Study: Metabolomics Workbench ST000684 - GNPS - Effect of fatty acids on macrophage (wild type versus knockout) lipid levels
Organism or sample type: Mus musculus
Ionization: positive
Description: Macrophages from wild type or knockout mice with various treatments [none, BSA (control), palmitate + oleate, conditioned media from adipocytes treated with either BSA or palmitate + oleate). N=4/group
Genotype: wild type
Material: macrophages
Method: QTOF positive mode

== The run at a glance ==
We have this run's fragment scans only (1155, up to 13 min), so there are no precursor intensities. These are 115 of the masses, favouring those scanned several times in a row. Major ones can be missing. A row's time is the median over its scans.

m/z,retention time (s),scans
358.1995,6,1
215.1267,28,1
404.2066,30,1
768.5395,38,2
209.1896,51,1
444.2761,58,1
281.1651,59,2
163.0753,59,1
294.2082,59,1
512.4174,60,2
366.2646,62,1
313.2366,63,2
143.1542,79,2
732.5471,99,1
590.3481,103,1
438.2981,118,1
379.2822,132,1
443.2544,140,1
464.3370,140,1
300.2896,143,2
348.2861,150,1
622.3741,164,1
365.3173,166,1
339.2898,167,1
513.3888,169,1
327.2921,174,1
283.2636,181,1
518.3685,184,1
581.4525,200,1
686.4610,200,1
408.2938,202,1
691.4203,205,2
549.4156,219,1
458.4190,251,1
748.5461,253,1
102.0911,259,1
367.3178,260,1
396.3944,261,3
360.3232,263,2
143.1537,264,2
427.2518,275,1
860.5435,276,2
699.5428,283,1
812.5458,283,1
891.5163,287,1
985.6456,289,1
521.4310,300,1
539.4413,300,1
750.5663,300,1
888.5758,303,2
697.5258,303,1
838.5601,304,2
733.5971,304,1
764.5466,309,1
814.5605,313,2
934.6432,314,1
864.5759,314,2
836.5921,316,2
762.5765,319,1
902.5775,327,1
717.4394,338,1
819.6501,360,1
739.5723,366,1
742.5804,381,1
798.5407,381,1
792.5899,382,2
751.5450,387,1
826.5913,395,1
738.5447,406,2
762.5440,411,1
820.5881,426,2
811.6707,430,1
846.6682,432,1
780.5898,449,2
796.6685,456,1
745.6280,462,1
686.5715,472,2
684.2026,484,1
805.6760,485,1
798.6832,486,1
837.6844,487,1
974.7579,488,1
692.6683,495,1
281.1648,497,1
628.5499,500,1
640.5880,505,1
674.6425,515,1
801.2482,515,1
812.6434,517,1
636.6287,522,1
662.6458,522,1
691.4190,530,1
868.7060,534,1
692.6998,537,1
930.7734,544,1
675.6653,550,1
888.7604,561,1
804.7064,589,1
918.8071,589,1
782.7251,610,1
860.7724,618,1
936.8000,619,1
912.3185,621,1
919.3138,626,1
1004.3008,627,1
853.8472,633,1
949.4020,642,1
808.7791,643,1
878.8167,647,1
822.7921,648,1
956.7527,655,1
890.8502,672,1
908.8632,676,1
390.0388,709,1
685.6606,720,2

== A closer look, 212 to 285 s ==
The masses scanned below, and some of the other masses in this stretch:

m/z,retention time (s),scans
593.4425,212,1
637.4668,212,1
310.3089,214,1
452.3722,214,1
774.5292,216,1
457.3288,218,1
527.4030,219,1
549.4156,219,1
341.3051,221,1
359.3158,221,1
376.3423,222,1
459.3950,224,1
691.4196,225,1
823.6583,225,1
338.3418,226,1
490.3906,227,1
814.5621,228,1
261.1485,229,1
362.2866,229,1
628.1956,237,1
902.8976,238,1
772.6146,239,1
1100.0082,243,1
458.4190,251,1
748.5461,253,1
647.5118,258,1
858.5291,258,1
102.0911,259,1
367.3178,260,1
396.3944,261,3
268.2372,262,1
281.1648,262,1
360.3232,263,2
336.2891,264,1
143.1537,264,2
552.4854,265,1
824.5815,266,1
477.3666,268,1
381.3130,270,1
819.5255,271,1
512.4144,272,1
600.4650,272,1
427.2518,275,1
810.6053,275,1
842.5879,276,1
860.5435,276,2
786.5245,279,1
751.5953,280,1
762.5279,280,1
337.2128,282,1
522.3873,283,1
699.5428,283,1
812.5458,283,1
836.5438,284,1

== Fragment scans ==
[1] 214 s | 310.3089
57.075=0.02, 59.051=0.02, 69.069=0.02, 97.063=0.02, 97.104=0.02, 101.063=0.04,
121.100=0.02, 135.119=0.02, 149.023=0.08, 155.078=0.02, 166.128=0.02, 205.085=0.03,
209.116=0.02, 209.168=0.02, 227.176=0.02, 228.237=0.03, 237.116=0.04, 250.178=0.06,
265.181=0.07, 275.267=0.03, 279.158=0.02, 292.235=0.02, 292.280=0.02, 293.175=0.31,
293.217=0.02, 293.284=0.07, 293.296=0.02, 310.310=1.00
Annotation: Tentative composition C20H40NO+. This scan alone may not settle the call.

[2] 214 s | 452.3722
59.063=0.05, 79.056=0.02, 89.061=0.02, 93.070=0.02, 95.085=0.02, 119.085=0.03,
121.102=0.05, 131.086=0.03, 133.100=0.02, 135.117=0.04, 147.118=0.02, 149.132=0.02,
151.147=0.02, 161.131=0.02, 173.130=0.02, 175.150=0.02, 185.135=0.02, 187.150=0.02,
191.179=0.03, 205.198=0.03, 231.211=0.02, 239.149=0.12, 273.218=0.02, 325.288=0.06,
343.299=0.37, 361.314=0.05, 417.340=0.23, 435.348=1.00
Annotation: Tentative formulas, best first: C27H50NO4+, score 0.64. Assuming C27H50NO4+: assigned ions: 435.348 C27H47O4+, 343.299 C24H39O+, 325.288 C24H37+.

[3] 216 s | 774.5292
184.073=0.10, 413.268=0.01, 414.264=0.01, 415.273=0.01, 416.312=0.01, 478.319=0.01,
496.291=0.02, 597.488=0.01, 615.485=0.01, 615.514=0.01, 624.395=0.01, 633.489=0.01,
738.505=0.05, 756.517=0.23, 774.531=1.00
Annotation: Neutral losses: H2O to 756.517, 2 H2O to 738.505.

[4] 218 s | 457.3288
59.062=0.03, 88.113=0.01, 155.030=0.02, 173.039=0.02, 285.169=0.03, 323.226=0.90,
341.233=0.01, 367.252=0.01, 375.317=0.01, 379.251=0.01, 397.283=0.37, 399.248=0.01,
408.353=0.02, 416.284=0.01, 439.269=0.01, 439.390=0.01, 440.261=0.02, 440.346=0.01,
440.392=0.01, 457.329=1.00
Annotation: The ion is C27H46NaO4+. This ion alone may not settle the call.

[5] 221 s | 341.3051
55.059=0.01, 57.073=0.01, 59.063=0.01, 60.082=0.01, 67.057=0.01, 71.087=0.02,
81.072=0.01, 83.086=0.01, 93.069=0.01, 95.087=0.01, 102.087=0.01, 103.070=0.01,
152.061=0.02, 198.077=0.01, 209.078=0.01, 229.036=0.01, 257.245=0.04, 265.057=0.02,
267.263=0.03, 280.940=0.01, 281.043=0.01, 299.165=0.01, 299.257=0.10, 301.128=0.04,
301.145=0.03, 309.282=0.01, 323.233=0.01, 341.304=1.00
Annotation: Tentative composition C21H41O3+.

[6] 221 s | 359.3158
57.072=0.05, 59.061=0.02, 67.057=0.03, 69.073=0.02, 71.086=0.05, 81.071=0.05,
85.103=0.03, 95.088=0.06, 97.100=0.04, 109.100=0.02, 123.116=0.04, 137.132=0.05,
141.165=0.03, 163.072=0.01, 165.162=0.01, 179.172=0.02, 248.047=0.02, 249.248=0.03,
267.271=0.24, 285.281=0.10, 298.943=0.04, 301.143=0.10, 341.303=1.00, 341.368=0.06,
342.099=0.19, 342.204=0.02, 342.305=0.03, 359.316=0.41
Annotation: Probably MG 18:0, C21H42O4, as [M+H]+. This scan alone may not settle the call. (p = 0.70).
Peak formulas, by exact mass:
  m/z 71.086 C5H11+
  m/z 137.132 C10H17+
  m/z 341.303 C21H41O3+
  m/z 359.316 C21H43O4+ precursor

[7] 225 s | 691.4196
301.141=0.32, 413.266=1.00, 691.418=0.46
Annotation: Tentative composition C40H60NaO8+. This scan alone may not settle the call. (p = 0.87).
Peak formulas, by exact mass:
  m/z 301.141 C16H22NaO4+
  m/z 691.418 C40H60NaO8+ precursor

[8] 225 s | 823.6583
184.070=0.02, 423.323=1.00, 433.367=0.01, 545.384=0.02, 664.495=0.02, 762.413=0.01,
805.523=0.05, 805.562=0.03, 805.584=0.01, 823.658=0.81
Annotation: Tentative composition C54H88NaO4+. (p = 0.81).
Peak formulas, by exact mass:
  m/z 423.323 C27H44NaO2+
  m/z 823.658 C54H88NaO4+ precursor

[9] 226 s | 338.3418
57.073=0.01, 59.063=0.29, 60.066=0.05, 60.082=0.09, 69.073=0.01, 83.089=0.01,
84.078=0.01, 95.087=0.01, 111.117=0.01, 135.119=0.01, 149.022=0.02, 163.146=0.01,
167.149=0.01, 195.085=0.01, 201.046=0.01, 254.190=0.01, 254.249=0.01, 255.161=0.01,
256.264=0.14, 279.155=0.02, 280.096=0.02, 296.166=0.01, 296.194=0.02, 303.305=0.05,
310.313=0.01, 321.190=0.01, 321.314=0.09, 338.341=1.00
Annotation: Neutral losses: NH3 to 321.314, H2O + NH3 to 303.305.

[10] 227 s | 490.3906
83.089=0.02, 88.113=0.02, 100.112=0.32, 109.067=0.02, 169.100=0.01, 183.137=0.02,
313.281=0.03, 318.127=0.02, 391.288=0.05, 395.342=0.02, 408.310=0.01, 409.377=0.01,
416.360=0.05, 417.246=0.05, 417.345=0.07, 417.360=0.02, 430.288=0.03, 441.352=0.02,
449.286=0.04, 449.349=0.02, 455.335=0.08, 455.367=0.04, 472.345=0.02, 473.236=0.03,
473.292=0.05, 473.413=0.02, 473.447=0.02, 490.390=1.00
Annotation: Tentative composition C30H52NO4+.

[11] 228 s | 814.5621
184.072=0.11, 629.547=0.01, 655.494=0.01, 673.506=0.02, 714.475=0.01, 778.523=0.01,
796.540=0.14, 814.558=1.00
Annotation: Tentative composition C44H81NO10P+. (p = 0.83).
Peak formulas, by exact mass:
  m/z 184.072 C5H15NO4P+
  m/z 629.547 C41H73O4+
  m/z 655.494 C41H67O6+
  m/z 673.506 C41H69O7+
  m/z 814.558 C44H81NO10P+ precursor

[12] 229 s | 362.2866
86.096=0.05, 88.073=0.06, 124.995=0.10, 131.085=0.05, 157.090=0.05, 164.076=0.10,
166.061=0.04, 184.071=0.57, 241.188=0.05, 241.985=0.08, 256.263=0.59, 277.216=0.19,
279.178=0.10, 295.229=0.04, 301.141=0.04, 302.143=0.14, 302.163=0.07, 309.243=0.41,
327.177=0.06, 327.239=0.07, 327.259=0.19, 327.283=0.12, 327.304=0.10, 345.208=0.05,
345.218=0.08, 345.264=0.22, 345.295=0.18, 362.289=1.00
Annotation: Small ions: 131.085 C10H11+, 86.096 C5H12N+.

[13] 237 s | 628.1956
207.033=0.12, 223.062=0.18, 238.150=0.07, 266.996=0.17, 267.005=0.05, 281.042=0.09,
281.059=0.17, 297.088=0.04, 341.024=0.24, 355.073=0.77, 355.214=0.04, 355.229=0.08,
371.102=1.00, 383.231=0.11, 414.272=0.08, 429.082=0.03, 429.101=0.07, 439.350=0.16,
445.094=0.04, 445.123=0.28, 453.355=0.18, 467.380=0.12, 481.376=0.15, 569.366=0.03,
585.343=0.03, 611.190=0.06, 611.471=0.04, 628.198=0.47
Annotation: Likely siloxane background ion. (p = 0.95)

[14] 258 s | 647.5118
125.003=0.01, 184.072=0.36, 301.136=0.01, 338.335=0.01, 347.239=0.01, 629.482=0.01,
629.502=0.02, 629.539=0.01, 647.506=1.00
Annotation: [M+H]+ of SM 30:1;O2, C35H71N2O6P (rule-based lipid annotation).
Peak formulas, by exact mass:
  m/z 184.072 C5H15NO4P+
  m/z 629.502 C35H70N2O5P+
  m/z 647.506 C35H72N2O6P+ precursor

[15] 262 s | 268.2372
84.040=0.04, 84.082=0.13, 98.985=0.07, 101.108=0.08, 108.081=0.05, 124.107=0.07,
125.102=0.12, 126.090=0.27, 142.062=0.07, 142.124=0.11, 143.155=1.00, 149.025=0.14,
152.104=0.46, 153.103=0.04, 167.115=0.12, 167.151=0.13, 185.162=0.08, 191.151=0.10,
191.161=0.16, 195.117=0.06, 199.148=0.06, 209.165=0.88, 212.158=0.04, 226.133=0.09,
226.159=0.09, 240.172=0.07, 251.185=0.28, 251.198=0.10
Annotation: Small ions: 143.155 C8H19N2+, 101.108 C5H13N2+.

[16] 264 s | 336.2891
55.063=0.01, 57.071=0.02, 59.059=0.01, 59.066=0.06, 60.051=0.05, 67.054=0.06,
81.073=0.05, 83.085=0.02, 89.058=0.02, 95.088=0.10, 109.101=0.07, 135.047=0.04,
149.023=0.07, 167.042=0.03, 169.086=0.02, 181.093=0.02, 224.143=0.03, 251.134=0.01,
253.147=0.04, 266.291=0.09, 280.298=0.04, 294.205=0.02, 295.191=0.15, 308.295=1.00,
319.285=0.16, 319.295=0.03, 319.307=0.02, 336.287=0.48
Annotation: Tentative composition C21H38NO2+. This spectrum alone may not be enough to confirm it. (p = 0.60).
Peak formulas, by exact mass:
  m/z 67.054 C5H7+
  m/z 109.101 C8H13+
  m/z 280.298 C19H38N+
  m/z 308.295 C20H38NO+
  m/z 319.285 C21H37NO+•
  m/z 336.287 C21H38NO2+ precursor

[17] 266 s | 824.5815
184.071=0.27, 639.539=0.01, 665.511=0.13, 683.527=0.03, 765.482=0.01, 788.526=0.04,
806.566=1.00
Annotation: Tentative composition C46H83NO9P+. (p = 0.59).
Peak formulas, by exact mass:
  m/z 806.566 C46H81NO8P+

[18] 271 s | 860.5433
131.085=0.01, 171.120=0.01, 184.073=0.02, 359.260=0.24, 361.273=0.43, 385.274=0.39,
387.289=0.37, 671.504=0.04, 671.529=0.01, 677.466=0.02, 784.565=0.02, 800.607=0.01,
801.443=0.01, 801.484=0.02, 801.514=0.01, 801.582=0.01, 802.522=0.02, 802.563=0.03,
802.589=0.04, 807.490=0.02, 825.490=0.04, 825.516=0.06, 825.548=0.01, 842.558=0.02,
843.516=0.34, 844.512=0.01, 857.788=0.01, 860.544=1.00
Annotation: The ion is C48H79NO10P+. (p = 0.98).
Peak formulas, by exact mass:
  m/z 184.073 C5H15NO4P+
  m/z 361.273 C23H37O3+
  m/z 385.274 C25H37O3+
  m/z 387.289 C25H39O3+
  m/z 671.504 C45H67O4+
  m/z 843.516 C48H76O10P+
  m/z 860.544 C48H79NO10P+ precursor

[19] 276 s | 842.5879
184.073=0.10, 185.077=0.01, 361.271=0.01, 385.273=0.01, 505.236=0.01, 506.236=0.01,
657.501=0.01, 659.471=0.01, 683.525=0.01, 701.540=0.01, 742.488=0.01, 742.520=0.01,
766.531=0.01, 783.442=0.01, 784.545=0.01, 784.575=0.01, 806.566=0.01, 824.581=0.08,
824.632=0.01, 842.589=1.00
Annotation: Tentatively the lipid PC O-38:5;O3 (C46H84NO10P, [M+H]+). (p = 0.58).
Peak formulas, by exact mass:
  m/z 184.073 C5H15NO4P+
  m/z 742.520 C44H73NO6P+
  m/z 784.545 C43H79NO9P+
  m/z 806.566 C46H81NO8P+
  m/z 824.581 C46H83NO9P+
  m/z 842.589 C46H85NO10P+ precursor

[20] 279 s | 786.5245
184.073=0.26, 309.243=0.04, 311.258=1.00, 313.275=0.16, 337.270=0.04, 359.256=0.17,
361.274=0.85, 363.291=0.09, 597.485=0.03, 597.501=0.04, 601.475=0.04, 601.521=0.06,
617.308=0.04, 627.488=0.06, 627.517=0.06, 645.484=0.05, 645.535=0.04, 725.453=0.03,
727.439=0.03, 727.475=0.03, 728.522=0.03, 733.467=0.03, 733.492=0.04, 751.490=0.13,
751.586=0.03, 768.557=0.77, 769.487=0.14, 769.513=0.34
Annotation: The ion is C42H77NO10P+. (p = 0.98).
Peak formulas, by exact mass:
  m/z 184.073 C5H15NO4P+
  m/z 311.258 C19H35O3+
  m/z 313.275 C19H37O3+
  m/z 359.256 C23H35O3+
  m/z 361.274 C23H37O3+
  m/z 597.501 C36H70O4P+
  m/z 601.475 C38H66O3P+
  m/z 601.521 C39H69O4+
  m/z 627.488 C40H68O3P+
  m/z 627.517 C37H71O7+
  m/z 645.484 C36H70O7P+
  m/z 751.490 C42H72O9P+

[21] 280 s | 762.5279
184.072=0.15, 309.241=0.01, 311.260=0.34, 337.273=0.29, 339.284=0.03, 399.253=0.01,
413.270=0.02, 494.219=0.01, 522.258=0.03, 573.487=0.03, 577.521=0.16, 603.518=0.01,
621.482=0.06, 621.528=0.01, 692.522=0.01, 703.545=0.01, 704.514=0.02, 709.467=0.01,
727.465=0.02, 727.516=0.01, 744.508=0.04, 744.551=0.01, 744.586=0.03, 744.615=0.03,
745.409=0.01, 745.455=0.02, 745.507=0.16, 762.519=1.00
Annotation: [M+H]+ of PS 34:1, C40H76NO10P (rule-based lipid annotation). Only the total of carbons and double bonds is known.
Peak formulas, by exact mass:
  m/z 311.260 C22H33N+•
  m/z 337.273 C21H37O3+
  m/z 573.487 C37H65O4+
  m/z 577.521 C37H69O4+
  m/z 621.482 C34H70O7P+
  m/z 762.519 C40H77NO10P+ precursor

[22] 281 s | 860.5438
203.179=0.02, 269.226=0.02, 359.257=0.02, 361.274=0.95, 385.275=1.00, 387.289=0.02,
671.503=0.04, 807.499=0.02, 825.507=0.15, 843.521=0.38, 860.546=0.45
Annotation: Tentative composition C48H79NO10P+.
Peak formulas, by exact mass:
  m/z 361.274 C23H37O3+
  m/z 385.275 C25H37O3+
  m/z 825.507 C48H74O9P+
  m/z 843.521 C48H76O10P+
  m/z 860.546 C48H79NO10P+ precursor

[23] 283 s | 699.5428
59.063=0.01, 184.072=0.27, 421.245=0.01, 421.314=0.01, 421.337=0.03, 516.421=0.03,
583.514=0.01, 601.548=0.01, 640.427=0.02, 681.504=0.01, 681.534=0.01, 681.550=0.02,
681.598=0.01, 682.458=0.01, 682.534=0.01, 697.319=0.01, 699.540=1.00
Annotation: SM 34:3;O2, C39H75N2O6P, [M+H]+; sphingomyelin by its class-specific fragments.
Peak formulas, by exact mass:
  m/z 421.245 C19H38N2O6P+
  m/z 699.540 C39H76N2O6P+ precursor

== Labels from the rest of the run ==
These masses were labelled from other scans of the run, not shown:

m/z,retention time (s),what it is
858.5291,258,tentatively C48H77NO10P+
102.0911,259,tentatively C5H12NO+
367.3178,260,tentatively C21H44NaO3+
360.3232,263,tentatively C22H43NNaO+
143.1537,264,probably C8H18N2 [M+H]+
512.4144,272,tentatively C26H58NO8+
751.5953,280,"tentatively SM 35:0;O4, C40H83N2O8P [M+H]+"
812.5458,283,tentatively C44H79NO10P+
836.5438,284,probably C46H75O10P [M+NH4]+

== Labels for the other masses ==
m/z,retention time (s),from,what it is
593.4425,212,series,"probably an ethoxylated polymer, one of a series 44.026 Da apart in neutral mass"
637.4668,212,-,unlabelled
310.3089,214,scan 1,tentatively C20H40NO+
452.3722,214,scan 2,unlabelled
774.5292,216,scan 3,unlabelled
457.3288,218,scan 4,probably C27H46NaO4+
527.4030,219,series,"probably an ethoxylated polymer, one of a series 44.026 Da apart in neutral mass"
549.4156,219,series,"probably an ethoxylated polymer, one of a series 44.026 Da apart in neutral mass"
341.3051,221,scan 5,tentatively C21H41O3+
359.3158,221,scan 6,"likely MG 18:0, C21H42O4 [M+H]+"
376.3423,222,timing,probably [M+NH4]+ of the molecule that gives 359.3158 (likely MG 18:0)
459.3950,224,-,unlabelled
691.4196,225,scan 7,tentatively C40H60NaO8+
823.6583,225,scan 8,tentatively C54H88NaO4+
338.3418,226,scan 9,unlabelled
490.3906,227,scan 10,tentatively C30H52NO4+
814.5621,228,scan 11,tentatively C44H81NO10P+
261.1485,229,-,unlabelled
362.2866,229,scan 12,unlabelled
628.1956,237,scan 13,probably a siloxane background ion
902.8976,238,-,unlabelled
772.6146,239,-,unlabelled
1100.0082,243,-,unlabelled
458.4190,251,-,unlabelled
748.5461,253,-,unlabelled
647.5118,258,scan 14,"SM 30:1;O2, C35H71N2O6P [M+H]+"
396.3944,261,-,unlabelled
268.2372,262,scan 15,unlabelled
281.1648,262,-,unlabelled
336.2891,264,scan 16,tentatively C21H38NO2+
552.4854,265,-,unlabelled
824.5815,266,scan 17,tentatively C46H83NO9P+
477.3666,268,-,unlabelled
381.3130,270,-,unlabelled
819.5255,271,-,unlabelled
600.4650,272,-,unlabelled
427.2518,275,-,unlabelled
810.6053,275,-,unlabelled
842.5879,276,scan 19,"tentatively PC O-38:5;O3, C46H84NO10P [M+H]+"
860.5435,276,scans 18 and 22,C48H79NO10P+
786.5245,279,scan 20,C42H77NO10P+
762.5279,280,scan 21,"PS 34:1, C40H76NO10P [M+H]+"
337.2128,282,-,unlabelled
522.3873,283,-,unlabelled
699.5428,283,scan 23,"SM 34:3;O2, C39H75N2O6P [M+H]+"

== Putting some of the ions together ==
- At 221 s, 2 masses probably come from one molecule, likely MG 18:0 (C21H42O4): 359.3158 [M+H]+ and 376.3423 [M+NH4]+.